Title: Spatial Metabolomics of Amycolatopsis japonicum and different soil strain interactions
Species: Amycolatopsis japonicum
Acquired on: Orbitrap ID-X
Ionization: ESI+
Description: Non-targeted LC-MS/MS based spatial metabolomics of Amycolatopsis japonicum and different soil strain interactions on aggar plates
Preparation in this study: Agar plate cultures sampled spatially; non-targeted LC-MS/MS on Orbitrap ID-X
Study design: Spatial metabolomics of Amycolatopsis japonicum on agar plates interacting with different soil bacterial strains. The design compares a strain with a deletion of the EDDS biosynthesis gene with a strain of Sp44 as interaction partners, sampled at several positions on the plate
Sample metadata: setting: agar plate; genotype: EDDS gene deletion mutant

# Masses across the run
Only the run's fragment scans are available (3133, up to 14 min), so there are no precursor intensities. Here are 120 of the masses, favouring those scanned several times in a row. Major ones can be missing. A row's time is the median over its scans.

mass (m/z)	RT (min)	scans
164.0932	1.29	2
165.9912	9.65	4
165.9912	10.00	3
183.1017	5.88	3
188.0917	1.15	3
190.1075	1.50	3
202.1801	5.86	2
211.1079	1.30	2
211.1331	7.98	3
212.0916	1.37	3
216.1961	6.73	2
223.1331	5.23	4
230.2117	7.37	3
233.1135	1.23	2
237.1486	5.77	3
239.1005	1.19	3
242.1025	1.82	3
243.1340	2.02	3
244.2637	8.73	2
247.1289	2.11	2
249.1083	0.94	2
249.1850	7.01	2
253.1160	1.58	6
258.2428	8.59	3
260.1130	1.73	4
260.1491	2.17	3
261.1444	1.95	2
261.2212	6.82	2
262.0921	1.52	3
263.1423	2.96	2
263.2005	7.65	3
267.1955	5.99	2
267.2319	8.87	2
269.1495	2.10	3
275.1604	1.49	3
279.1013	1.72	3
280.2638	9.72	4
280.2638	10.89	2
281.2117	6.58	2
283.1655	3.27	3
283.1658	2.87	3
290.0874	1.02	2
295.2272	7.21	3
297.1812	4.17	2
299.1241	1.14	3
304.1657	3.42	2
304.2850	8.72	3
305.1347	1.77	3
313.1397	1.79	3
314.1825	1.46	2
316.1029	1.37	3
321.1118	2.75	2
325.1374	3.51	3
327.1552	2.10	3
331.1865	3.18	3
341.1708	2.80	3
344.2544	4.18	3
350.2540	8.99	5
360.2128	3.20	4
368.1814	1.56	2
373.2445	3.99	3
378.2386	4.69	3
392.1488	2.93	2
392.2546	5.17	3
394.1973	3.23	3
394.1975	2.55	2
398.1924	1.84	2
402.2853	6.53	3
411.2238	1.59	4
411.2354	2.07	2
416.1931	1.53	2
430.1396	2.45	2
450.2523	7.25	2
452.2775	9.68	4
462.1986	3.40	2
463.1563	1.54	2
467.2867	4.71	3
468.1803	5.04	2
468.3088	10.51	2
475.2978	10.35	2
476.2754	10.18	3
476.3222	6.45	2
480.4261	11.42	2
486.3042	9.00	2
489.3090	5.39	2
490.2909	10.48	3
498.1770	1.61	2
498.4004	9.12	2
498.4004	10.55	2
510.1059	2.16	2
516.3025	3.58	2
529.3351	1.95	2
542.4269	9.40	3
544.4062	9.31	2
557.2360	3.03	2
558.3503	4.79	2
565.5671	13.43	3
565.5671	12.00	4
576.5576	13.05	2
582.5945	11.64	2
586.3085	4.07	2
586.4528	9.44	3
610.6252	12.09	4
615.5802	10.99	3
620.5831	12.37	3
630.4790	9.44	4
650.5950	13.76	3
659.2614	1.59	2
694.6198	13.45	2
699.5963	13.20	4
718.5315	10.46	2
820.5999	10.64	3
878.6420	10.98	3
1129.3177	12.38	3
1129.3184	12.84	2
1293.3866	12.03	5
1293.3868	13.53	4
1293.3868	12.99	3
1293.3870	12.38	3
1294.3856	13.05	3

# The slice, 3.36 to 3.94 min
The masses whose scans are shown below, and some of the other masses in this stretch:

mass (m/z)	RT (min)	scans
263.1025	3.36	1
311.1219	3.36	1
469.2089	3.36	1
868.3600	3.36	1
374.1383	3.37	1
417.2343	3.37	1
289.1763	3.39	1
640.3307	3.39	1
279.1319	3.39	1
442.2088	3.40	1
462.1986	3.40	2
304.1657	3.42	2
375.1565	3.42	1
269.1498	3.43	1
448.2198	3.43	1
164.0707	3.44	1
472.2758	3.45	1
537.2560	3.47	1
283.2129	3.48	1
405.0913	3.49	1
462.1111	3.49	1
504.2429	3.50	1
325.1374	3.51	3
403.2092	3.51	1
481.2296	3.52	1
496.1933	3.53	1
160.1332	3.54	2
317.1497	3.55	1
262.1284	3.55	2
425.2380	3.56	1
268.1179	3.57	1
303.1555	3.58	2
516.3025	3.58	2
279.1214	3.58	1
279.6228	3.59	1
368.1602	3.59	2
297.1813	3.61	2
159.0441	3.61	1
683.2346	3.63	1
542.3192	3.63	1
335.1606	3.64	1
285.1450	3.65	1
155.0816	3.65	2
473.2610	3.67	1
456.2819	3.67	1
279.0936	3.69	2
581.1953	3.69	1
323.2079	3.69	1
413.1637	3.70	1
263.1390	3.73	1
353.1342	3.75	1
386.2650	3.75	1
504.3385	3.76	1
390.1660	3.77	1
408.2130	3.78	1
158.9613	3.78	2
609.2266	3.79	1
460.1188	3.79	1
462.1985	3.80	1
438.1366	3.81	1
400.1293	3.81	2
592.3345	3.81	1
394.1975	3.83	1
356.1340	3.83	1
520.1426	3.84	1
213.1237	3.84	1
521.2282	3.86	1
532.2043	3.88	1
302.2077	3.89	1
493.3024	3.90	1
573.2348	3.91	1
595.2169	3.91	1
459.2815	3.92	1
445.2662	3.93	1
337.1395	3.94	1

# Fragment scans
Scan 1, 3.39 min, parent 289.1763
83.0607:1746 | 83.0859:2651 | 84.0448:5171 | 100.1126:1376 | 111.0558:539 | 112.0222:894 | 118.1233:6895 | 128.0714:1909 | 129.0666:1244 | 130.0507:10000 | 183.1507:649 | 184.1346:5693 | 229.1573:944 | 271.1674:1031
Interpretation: Best ion formula, uncertain: C13H25N2O5+. This spectrum alone may not be enough to confirm it.
Ranked candidates for C13H24N2O5 [M+H]+: 5-amino-2-(3-hydroxyoctanoylamino)-5-oxopentanoic acid, CCCCCC(O)CC(=O)NC(CCC(N)=O)C(=O)O (in silico) (10%) | CCCCC(C)(O)CC(=O)NC(CCC(N)=O)C(=O)O (3%) | none of these (87%)
Peaks: 83.0607 C4H7N2+ | 83.0859 C6H11+ | 84.0448 C4H6NO+ | 100.1126 C6H14N+ | 111.0558 C5H7N2O+ | 118.1233 C6H16NO+ | 128.0714 C6H10NO2+ | 129.0666 C5H9N2O2+ | 130.0507 C5H8NO3+

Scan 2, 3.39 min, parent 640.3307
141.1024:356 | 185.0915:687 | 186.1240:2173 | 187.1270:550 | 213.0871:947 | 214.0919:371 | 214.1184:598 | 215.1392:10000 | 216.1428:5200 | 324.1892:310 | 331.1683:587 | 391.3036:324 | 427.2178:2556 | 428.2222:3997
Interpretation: Likely formula C28H45N7O10 ([M+H]+, ion C28H46N7O10+). Class: Peptidomimetics.
Ranked candidates for C28H45N7O10 [M+H]+: CC(C)C(NC(=O)C1CCCN1C(=O)C(CC(=O)O)NC(=O)C1CCCN1C(=O)C(NC(=O)C(N)CC(N)=O)C(C)C)C(=O)O (in silico) (14%) | none of these (86%)
Peaks: 185.0915 C8H13N2O3+ | 186.1240 C8H16N3O2+ | 213.0871 C9H13N2O4+ | 214.1184 C9H16N3O3+ | 215.1392 C10H19N2O3+ | 331.1683 C23H23O2+ | 427.2178 C19H31N4O7+

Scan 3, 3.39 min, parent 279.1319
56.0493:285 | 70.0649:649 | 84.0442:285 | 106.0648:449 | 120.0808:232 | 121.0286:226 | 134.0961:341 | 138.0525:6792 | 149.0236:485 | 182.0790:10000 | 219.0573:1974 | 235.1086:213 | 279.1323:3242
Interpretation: Likely formula C12H20N2O4 ([M+Na]+, ion C12H20N2NaO4+). Class: Carboxylic acids and derivatives.
Ranked candidates for C12H20N2O4 [M+Na]+: CC(=O)NC(C(=O)N1CCCC1C(=O)O)C(C)C (26%) | none of these (74%)
Peaks: 70.0649 C4H8N+ | 106.0648 C7H8N+ | 138.0525 C5H9NNaO2+ | 149.0236 C8H5O3+ | 182.0790 C7H13NNaO3+ | 279.1323 C12H20N2NaO4+ precursor

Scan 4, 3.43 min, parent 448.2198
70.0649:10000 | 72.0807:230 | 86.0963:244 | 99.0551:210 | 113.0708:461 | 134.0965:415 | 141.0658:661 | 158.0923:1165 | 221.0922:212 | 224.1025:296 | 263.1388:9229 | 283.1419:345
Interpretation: Likely formula C21H29N5O6 ([M+H]+, ion C21H30N5O6+). Class: Polypeptides.
Ranked candidates for C21H29N5O6 [M+H]+: CC(NC(=O)C(N)CC(N)=O)C(=O)N1CCCC1C(=O)NC(Cc1ccccc1)C(=O)O (in silico) (13%) | NCC(=O)NC(CCC(N)=O)C(=O)N1CCCC1C(=O)NC(Cc1ccccc1)C(=O)O (10%) | none of these (77%)
Peaks: 70.0649 C4H8N+ | 113.0708 C5H9N2O+ | 134.0965 C9H12N+ | 141.0658 C6H9N2O2+ | 158.0923 C6H12N3O2+ | 263.1388 C14H19N2O3+

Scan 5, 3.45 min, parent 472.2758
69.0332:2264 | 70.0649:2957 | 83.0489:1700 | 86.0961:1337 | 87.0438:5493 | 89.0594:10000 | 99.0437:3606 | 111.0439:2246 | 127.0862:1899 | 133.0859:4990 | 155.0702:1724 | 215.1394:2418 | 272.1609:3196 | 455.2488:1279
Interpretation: Best ion formula, uncertain: C21H38N5O7+. This scan alone may not settle the call.
Peaks: 69.0332 C4H5O+ | 70.0649 C4H8N+ | 83.0489 C5H7O+ | 86.0961 C5H12N+ | 87.0438 C4H7O2+ | 89.0594 C4H9O2+ | 99.0437 C5H7O2+ | 111.0439 C6H7O2+ | 127.0862 C6H11N2O+ | 133.0859 C6H13O3+ | 155.0702 C8H11O3+ | 215.1394 C10H19N2O3+ | 272.1609 C12H22N3O4+ | 455.2488 C21H35N4O7+

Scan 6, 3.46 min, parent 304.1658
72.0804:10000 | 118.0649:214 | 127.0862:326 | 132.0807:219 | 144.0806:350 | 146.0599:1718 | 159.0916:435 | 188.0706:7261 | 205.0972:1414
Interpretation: C16H21N3O3, [M+H]+: Val-trp or an isomer (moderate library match). CC(C)C(N)C(=O)NC(Cc1c[nH]c2ccccc12)C(=O)O. Compound class: Organic acids and derivatives > Carboxylic acids and derivatives.
Peaks: 72.0804 C4H10N+ | 127.0862 C6H11N2O+ | 132.0807 C9H10N+ | 144.0806 C10H10N+ | 146.0599 C9H8NO+ | 159.0916 C10H11N2+ | 188.0706 C11H10NO2+ | 205.0972 C11H13N2O2+

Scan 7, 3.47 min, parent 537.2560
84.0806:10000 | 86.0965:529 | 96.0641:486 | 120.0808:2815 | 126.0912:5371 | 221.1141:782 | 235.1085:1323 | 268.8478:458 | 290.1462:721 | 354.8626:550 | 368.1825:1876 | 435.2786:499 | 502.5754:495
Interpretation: By mass alone: 126.0912 C7H12NO+, 120.0808 C8H10N+, 86.0965 C5H12N+, 84.0806 C5H10N+. Possible markers: 120.0808 (phenylalanine immonium), 84.0806 (lysine or pipecolate immonium). No formula scored well. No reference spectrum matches.

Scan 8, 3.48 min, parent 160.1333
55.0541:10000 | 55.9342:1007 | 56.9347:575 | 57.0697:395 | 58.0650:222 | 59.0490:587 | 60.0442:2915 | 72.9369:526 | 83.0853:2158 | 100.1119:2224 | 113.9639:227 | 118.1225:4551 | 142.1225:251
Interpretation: The ion is C8H18NO2+.
Peaks: 55.0541 C4H7+ | 59.0490 C3H7O+ | 60.0442 C2H6NO+ | 83.0853 C6H11+ | 100.1119 C6H14N+ | 118.1225 C6H16NO+

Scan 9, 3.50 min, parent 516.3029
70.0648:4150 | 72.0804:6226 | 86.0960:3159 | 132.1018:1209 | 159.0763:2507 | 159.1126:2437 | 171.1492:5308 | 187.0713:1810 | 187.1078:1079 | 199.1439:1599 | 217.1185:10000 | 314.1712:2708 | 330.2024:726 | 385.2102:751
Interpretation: Likely formula C23H41N5O8 ([M+H]+, ion C23H42N5O8+). Class: Carboxylic acids and derivatives.
Peaks: 70.0648 C4H8N+ | 72.0804 C4H10N+ | 86.0960 C5H12N+ | 132.1018 C6H14NO2+ | 159.0763 C6H11N2O3+ | 159.1126 C7H15N2O2+ | 171.1492 C9H19N2O+ | 187.0713 C7H11N2O4+ | 187.1078 C8H15N2O3+ | 199.1439 C10H19N2O2+ | 217.1185 C9H17N2O4+ | 314.1712 C14H24N3O5+ | 330.2024 C15H28N3O5+

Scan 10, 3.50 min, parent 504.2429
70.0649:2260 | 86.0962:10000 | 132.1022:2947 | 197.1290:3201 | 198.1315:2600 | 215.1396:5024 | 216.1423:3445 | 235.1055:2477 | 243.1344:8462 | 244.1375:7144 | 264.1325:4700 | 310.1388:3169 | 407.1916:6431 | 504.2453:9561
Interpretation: Best ion formula, uncertain: C22H35N5NaO7+.
Peaks: 70.0649 C4H8N+ | 86.0962 C5H12N+ | 132.1022 C6H14NO2+ | 198.1315 C6H17N5NaO+ | 216.1423 C6H19N5NaO2+ | 235.1055 C10H16N2NaO3+ | 244.1375 C7H19N5NaO3+ | 264.1325 C11H19N3NaO3+ | 310.1388 C14H20N3O5+ | 407.1916 C19H27N4O6+ | 504.2453 C22H35N5NaO7+ precursor

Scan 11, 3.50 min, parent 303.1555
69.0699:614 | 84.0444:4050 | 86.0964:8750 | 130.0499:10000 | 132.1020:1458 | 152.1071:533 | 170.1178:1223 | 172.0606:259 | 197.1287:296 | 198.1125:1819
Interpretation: Likely formula C13H22N2O6 ([M+H]+, ion C13H23N2O6+). Class: Carboxylic acids and derivatives.
Ranked candidates for C13H22N2O6 [M+H]+: CC(=O)NC(CCC(=O)NC(CC(C)C)C(=O)O)C(=O)O (in silico) (19%) | none of these (81%)
Peaks: 69.0699 C5H9+ | 84.0444 C4H6NO+ | 86.0964 C5H12N+ | 130.0499 C5H8NO3+ | 132.1020 C6H14NO2+ | 152.1071 C9H14NO+ | 170.1178 C9H16NO2+ | 198.1125 C10H16NO3+

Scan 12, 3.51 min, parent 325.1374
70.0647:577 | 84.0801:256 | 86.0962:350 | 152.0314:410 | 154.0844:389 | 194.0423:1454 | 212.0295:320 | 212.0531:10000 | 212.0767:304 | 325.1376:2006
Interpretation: Appears at about the same time as scan 11, and together they fit one molecule, C13H22N2O6, as [M+H]+ there and [M+Na]+ here. That would make the ion C13H22N2NaO6+.
Peaks: 70.0647 C4H8N+ | 152.0314 C5H7NNaO3+ | 194.0423 C7H9NNaO4+ | 212.0531 C7H11NNaO5+ | 325.1376 C13H22N2NaO6+ precursor

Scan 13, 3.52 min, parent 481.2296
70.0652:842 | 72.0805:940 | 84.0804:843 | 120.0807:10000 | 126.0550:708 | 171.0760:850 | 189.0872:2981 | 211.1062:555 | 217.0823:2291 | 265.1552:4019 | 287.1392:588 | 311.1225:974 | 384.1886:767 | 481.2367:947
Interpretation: Likely formula C22H32N4O8 ([M+H]+, ion C22H33N4O8+). Class: Polypeptides.
Peaks: 70.0652 C4H8N+ | 72.0805 C4H10N+ | 84.0804 C5H10N+ | 120.0807 C8H10N+ | 126.0550 C6H8NO2+ | 171.0760 C7H11N2O3+ | 189.0872 C7H13N2O4+ | 217.0823 C8H13N2O5+ | 265.1552 C14H21N2O3+ | 287.1392 C16H19N2O3+ | 311.1225 C14H19N2O6+

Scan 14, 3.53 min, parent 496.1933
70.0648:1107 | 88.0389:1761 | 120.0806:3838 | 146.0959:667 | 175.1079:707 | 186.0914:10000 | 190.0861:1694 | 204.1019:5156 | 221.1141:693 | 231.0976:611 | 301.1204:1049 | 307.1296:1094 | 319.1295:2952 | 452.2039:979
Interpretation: By mass alone: 146.0959 C10H12N+, 120.0806 C8H10N+, 88.0389 C3H6NO2+, 70.0648 C4H8N+. Possible markers: 120.0806 (phenylalanine immonium). Candidate ion formulas, none certain: C22H30N3O10+ 0.13. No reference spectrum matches.

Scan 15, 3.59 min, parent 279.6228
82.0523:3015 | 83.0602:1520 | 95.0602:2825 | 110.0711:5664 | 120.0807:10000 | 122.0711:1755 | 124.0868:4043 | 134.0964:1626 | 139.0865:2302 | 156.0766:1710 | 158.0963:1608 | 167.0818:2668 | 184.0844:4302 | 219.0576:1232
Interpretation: No formula scored well. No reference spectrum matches.

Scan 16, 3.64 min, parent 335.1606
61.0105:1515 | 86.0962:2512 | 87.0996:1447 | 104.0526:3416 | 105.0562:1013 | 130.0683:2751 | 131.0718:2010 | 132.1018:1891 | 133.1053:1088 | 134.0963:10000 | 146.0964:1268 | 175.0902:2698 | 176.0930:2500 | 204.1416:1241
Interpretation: Best ion formula, uncertain: C17H23N2O5+. Another ion of the same compound would help confirm this.

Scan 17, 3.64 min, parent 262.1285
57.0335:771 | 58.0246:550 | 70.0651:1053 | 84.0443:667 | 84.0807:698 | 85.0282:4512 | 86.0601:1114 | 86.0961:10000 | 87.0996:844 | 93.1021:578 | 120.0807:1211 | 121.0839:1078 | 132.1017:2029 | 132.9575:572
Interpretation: Likely formula C11H19NO6 ([M+H]+, ion C11H20NO6+). Class: Carboxylic acids and derivatives.
Ranked candidates for C11H19NO6 [M+H]+: CC(C)CC(NC(=O)CCC(O)C(=O)O)C(=O)O (in silico) (15%) | none of these (85%)
Peaks: 57.0335 C3H5O+ | 70.0651 C4H8N+ | 84.0443 C4H6NO+ | 84.0807 C5H10N+ | 85.0282 C4H5O2+ | 86.0601 C4H8NO+ | 86.0961 C5H12N+ | 120.0807 C8H10N+ | 132.1017 C6H14NO2+

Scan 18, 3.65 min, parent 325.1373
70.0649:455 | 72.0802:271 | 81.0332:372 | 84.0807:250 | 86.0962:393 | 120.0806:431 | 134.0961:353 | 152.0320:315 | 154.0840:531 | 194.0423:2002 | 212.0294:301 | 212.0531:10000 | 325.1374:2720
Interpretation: Comes out with scan 11, and together they fit one molecule, C13H22N2O6, as [M+H]+ there and [M+Na]+ here. The ion is then C13H22N2NaO6+.
Peaks: 70.0649 C4H8N+ | 120.0806 C8H10N+ | 154.0840 C6H13NNaO2+ | 194.0423 C7H9NNaO4+ | 212.0531 C7H11NNaO5+ | 325.1374 C13H22N2NaO6+ precursor

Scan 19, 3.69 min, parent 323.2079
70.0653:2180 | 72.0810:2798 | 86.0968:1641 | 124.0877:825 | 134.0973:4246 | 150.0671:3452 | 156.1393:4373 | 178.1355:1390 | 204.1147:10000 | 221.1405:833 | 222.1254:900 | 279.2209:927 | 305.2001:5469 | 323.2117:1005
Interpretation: By mass alone: 86.0968 C5H12N+, 72.0810 C4H10N+, 70.0653 C4H8N+. Possible markers: 86.0968 (leucine or isoleucine immonium), 70.0653 (proline immonium). No formula scored well. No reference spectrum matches.

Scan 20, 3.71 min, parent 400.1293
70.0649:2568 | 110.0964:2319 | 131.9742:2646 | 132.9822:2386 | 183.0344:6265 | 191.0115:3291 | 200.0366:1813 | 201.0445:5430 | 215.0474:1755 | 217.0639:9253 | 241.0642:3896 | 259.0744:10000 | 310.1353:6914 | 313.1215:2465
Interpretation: By mass alone: 110.0964 C7H12N+, 70.0649 C4H8N+. Possible markers: 70.0649 (proline immonium). No formula scored well. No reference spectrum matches.

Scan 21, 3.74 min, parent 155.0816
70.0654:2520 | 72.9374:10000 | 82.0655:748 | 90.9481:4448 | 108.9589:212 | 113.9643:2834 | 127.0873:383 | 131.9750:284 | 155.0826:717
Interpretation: Best ion formula, uncertain: C7H11N2O2+. Much of the strong signal is not assigned to this ion.

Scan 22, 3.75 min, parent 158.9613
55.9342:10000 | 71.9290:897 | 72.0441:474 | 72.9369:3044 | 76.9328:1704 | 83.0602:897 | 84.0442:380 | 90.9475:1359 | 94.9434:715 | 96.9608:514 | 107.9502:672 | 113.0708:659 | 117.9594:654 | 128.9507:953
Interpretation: Reads as salt cluster ion.

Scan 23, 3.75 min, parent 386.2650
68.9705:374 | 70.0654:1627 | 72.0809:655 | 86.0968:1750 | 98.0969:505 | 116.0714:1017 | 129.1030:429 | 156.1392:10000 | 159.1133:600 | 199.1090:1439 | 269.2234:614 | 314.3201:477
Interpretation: By mass alone: 98.0969 C6H12N+, 86.0968 C5H12N+, 72.0809 C4H10N+, 70.0654 C4H8N+. Possible markers: 86.0968 (leucine or isoleucine immonium), 70.0654 (proline immonium). No formula scored well. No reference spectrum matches.

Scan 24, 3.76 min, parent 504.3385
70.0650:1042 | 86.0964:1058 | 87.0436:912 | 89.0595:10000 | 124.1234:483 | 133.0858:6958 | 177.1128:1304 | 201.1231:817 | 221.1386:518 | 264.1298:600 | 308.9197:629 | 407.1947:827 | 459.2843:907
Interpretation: Tentatively CCOCCOCCOCCOCCOCCOCCOCCOCCOCCOCCO (C22H46O11, [M+NH4]+). Class: Organooxygen compounds.
Ranked candidates for C22H46O11 [M+NH4]+: CCOCCOCCOCCOCCOCCOCCOCCOCCOCCOCCO (62%) | OCCOCCOCCOCCOCCCCOCCOCCOCCOCCOCCO (3%) | none of these (35%)
Peaks: 87.0436 C4H7O2+ | 89.0595 C4H9O2+ | 133.0858 C6H13O3+ | 177.1128 C8H17O4+ | 221.1386 C10H21O5+

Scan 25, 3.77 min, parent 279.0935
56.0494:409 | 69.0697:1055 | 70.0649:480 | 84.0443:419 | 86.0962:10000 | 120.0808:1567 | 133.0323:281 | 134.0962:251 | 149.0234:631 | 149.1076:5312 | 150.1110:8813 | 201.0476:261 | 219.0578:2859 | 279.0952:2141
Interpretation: By mass alone: 149.1076 C9H13N2+, 120.0808 C8H10N+, 86.0962 C5H12N+, 69.0697 C5H9+. Possible markers: 120.0808 (phenylalanine immonium), 86.0962 (leucine or isoleucine immonium). No formula scored well. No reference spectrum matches.

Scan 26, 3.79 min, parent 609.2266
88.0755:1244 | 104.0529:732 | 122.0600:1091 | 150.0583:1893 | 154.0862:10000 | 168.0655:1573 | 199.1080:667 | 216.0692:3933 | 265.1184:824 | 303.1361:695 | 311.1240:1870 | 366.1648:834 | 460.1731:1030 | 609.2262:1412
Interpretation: By mass alone: 168.0655 C8H10NO3+, 154.0862 C8H12NO2+, 122.0600 C7H8NO+, 88.0755 C4H10NO+. No formula scored well. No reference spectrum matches.

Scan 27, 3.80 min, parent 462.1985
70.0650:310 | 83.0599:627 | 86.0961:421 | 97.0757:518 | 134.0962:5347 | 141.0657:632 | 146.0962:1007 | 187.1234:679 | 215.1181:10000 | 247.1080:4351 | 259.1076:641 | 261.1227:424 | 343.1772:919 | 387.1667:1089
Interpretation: Neutral losses: C2H5NO2 to 387.1667. By mass alone: 146.0962 C10H12N+, 141.0657 C6H9N2O2+, 134.0962 C9H12N+, 97.0757 C5H9N2+, 83.0599 C4H7N2+. Candidate ion formulas, none certain: C21H28N5O7+ 0.28. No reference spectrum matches.

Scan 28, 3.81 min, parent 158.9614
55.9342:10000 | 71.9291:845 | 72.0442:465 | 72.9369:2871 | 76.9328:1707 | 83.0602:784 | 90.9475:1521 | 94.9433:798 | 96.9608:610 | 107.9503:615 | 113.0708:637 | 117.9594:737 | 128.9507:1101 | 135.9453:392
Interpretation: Reads as salt cluster ion.

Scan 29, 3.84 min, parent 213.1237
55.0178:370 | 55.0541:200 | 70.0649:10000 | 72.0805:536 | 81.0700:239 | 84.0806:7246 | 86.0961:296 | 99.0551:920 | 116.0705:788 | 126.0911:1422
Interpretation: Likely formula C10H16N2O3 ([M+H]+, ion C10H17N2O3+). Class: Carboxylic acids and derivatives.
Peaks: 70.0649 C4H8N+ | 72.0805 C4H10N+ | 84.0806 C5H10N+ | 99.0551 C4H7N2O+ | 116.0705 C5H10NO2+ | 126.0911 C7H12NO+

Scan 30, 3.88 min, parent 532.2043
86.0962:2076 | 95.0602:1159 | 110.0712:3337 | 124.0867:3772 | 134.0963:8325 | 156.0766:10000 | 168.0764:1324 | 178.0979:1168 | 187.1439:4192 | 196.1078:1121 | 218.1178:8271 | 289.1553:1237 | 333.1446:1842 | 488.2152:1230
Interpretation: Neutral losses: CO2 to 488.2152. By mass alone: 168.0764 C7H10N3O2+, 156.0766 C6H10N3O2+, 134.0963 C9H12N+, 124.0867 C6H10N3+, 110.0712 C5H8N3+, 95.0602 C5H7N2+, 86.0962 C5H12N+. Possible markers: 110.0712 (histidine immonium), 86.0962 (leucine or isoleucine immonium). Candidate ion formulas, none certain: C24H30N5O9+ 0.17. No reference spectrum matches.

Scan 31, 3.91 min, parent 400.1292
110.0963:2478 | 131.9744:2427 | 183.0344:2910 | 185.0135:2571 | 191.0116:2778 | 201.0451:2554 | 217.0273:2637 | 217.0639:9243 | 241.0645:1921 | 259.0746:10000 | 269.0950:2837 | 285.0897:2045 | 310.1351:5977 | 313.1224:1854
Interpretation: By mass alone: 110.0963 C7H12N+. No formula scored well. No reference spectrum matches.

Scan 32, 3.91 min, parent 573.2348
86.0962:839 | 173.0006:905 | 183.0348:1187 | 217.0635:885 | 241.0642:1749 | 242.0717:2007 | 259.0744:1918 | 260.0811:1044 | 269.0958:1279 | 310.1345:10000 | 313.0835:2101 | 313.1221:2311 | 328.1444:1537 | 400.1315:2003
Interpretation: By mass alone: 86.0962 C5H12N+. No formula scored well. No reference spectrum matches.

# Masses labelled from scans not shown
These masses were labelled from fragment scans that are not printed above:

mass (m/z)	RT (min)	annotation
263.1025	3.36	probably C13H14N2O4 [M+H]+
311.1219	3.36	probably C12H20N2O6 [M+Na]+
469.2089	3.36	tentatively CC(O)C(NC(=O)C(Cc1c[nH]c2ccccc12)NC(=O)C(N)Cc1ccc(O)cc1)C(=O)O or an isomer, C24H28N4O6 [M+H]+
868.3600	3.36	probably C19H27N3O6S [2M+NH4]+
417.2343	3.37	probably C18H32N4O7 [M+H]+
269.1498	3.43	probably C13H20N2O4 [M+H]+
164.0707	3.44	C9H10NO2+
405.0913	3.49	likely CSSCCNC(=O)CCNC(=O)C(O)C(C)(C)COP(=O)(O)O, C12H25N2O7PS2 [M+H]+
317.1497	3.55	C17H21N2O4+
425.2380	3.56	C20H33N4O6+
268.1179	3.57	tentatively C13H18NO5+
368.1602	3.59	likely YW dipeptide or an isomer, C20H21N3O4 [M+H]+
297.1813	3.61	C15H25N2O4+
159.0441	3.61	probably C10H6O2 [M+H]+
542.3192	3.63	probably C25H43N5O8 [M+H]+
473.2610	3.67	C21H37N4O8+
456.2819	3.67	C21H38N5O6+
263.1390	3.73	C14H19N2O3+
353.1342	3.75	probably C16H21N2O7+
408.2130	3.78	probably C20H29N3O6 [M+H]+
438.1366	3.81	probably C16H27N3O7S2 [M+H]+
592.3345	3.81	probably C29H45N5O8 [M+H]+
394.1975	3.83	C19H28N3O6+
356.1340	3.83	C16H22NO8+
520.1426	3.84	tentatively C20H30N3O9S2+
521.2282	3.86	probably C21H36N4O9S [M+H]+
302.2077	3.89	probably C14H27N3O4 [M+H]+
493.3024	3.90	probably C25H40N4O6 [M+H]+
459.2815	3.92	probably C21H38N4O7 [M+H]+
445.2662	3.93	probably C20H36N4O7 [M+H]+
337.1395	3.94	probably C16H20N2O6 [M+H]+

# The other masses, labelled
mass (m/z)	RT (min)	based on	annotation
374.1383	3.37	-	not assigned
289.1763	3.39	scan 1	tentatively C13H25N2O5+
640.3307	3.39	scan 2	probably C28H45N7O10 [M+H]+
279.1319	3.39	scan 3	probably C12H20N2O4 [M+Na]+
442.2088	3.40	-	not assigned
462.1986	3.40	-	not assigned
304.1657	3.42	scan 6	tentatively Val-trp or an isomer, C16H21N3O3 [M+H]+
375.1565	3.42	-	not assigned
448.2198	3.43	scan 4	probably C21H29N5O6 [M+H]+
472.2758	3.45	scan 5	tentatively C21H38N5O7+
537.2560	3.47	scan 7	not assigned
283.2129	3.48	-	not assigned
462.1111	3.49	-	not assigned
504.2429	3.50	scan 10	tentatively C22H35N5NaO7+
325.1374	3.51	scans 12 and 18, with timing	probably [M+Na]+ of the molecule that gives 303.1555 (C13H22N2O6)
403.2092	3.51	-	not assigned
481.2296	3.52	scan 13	probably C22H32N4O8 [M+H]+
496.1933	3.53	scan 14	not assigned
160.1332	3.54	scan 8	C8H18NO2+
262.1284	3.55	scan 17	probably C11H19NO6 [M+H]+
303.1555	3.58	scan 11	probably C13H22N2O6 [M+H]+
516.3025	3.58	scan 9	probably C23H41N5O8 [M+H]+
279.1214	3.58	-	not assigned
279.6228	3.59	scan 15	not assigned
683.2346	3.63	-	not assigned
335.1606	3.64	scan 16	tentatively C17H23N2O5+
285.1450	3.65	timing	probably [M+H-H2O]+ of the molecule that gives 303.1555 (C13H22N2O6)
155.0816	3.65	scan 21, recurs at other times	tentatively C7H11N2O2+ (the spectrum may be mixed) (perhaps background, or a peak's tail)
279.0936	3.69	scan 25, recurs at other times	not assigned (perhaps background, or a peak's tail)
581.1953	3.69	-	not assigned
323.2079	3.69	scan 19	not assigned
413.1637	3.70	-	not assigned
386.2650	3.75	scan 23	not assigned
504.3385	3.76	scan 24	tentatively CCOCCOCCOCCOCCOCCOCCOCCOCCOCCOCCO, C22H46O11 [M+NH4]+, usually a lab contaminant
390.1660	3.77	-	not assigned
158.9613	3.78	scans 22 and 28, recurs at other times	probably a salt cluster ion (perhaps background, or a peak's tail)
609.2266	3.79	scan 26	not assigned
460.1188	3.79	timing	probably [M+Na]+ of the molecule that gives 438.1366 (C16H27N3O7S2)
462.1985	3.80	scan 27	not assigned
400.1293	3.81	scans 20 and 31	not assigned
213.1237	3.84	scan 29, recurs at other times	probably C10H16N2O3 [M+H]+ (perhaps background, or a peak's tail)
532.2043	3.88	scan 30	not assigned
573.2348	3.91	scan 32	not assigned
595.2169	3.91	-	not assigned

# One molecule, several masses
- At 3.58 min, 3 masses probably come from one molecule, C13H22N2O6: 303.1555 [M+H]+, 325.1374 [M+Na]+ and 285.1450 [M+H-H2O]+.
- At 3.81 min, 2 masses probably come from one molecule, C16H27N3O7S2: 438.1366 [M+H]+ and 460.1188 [M+Na]+.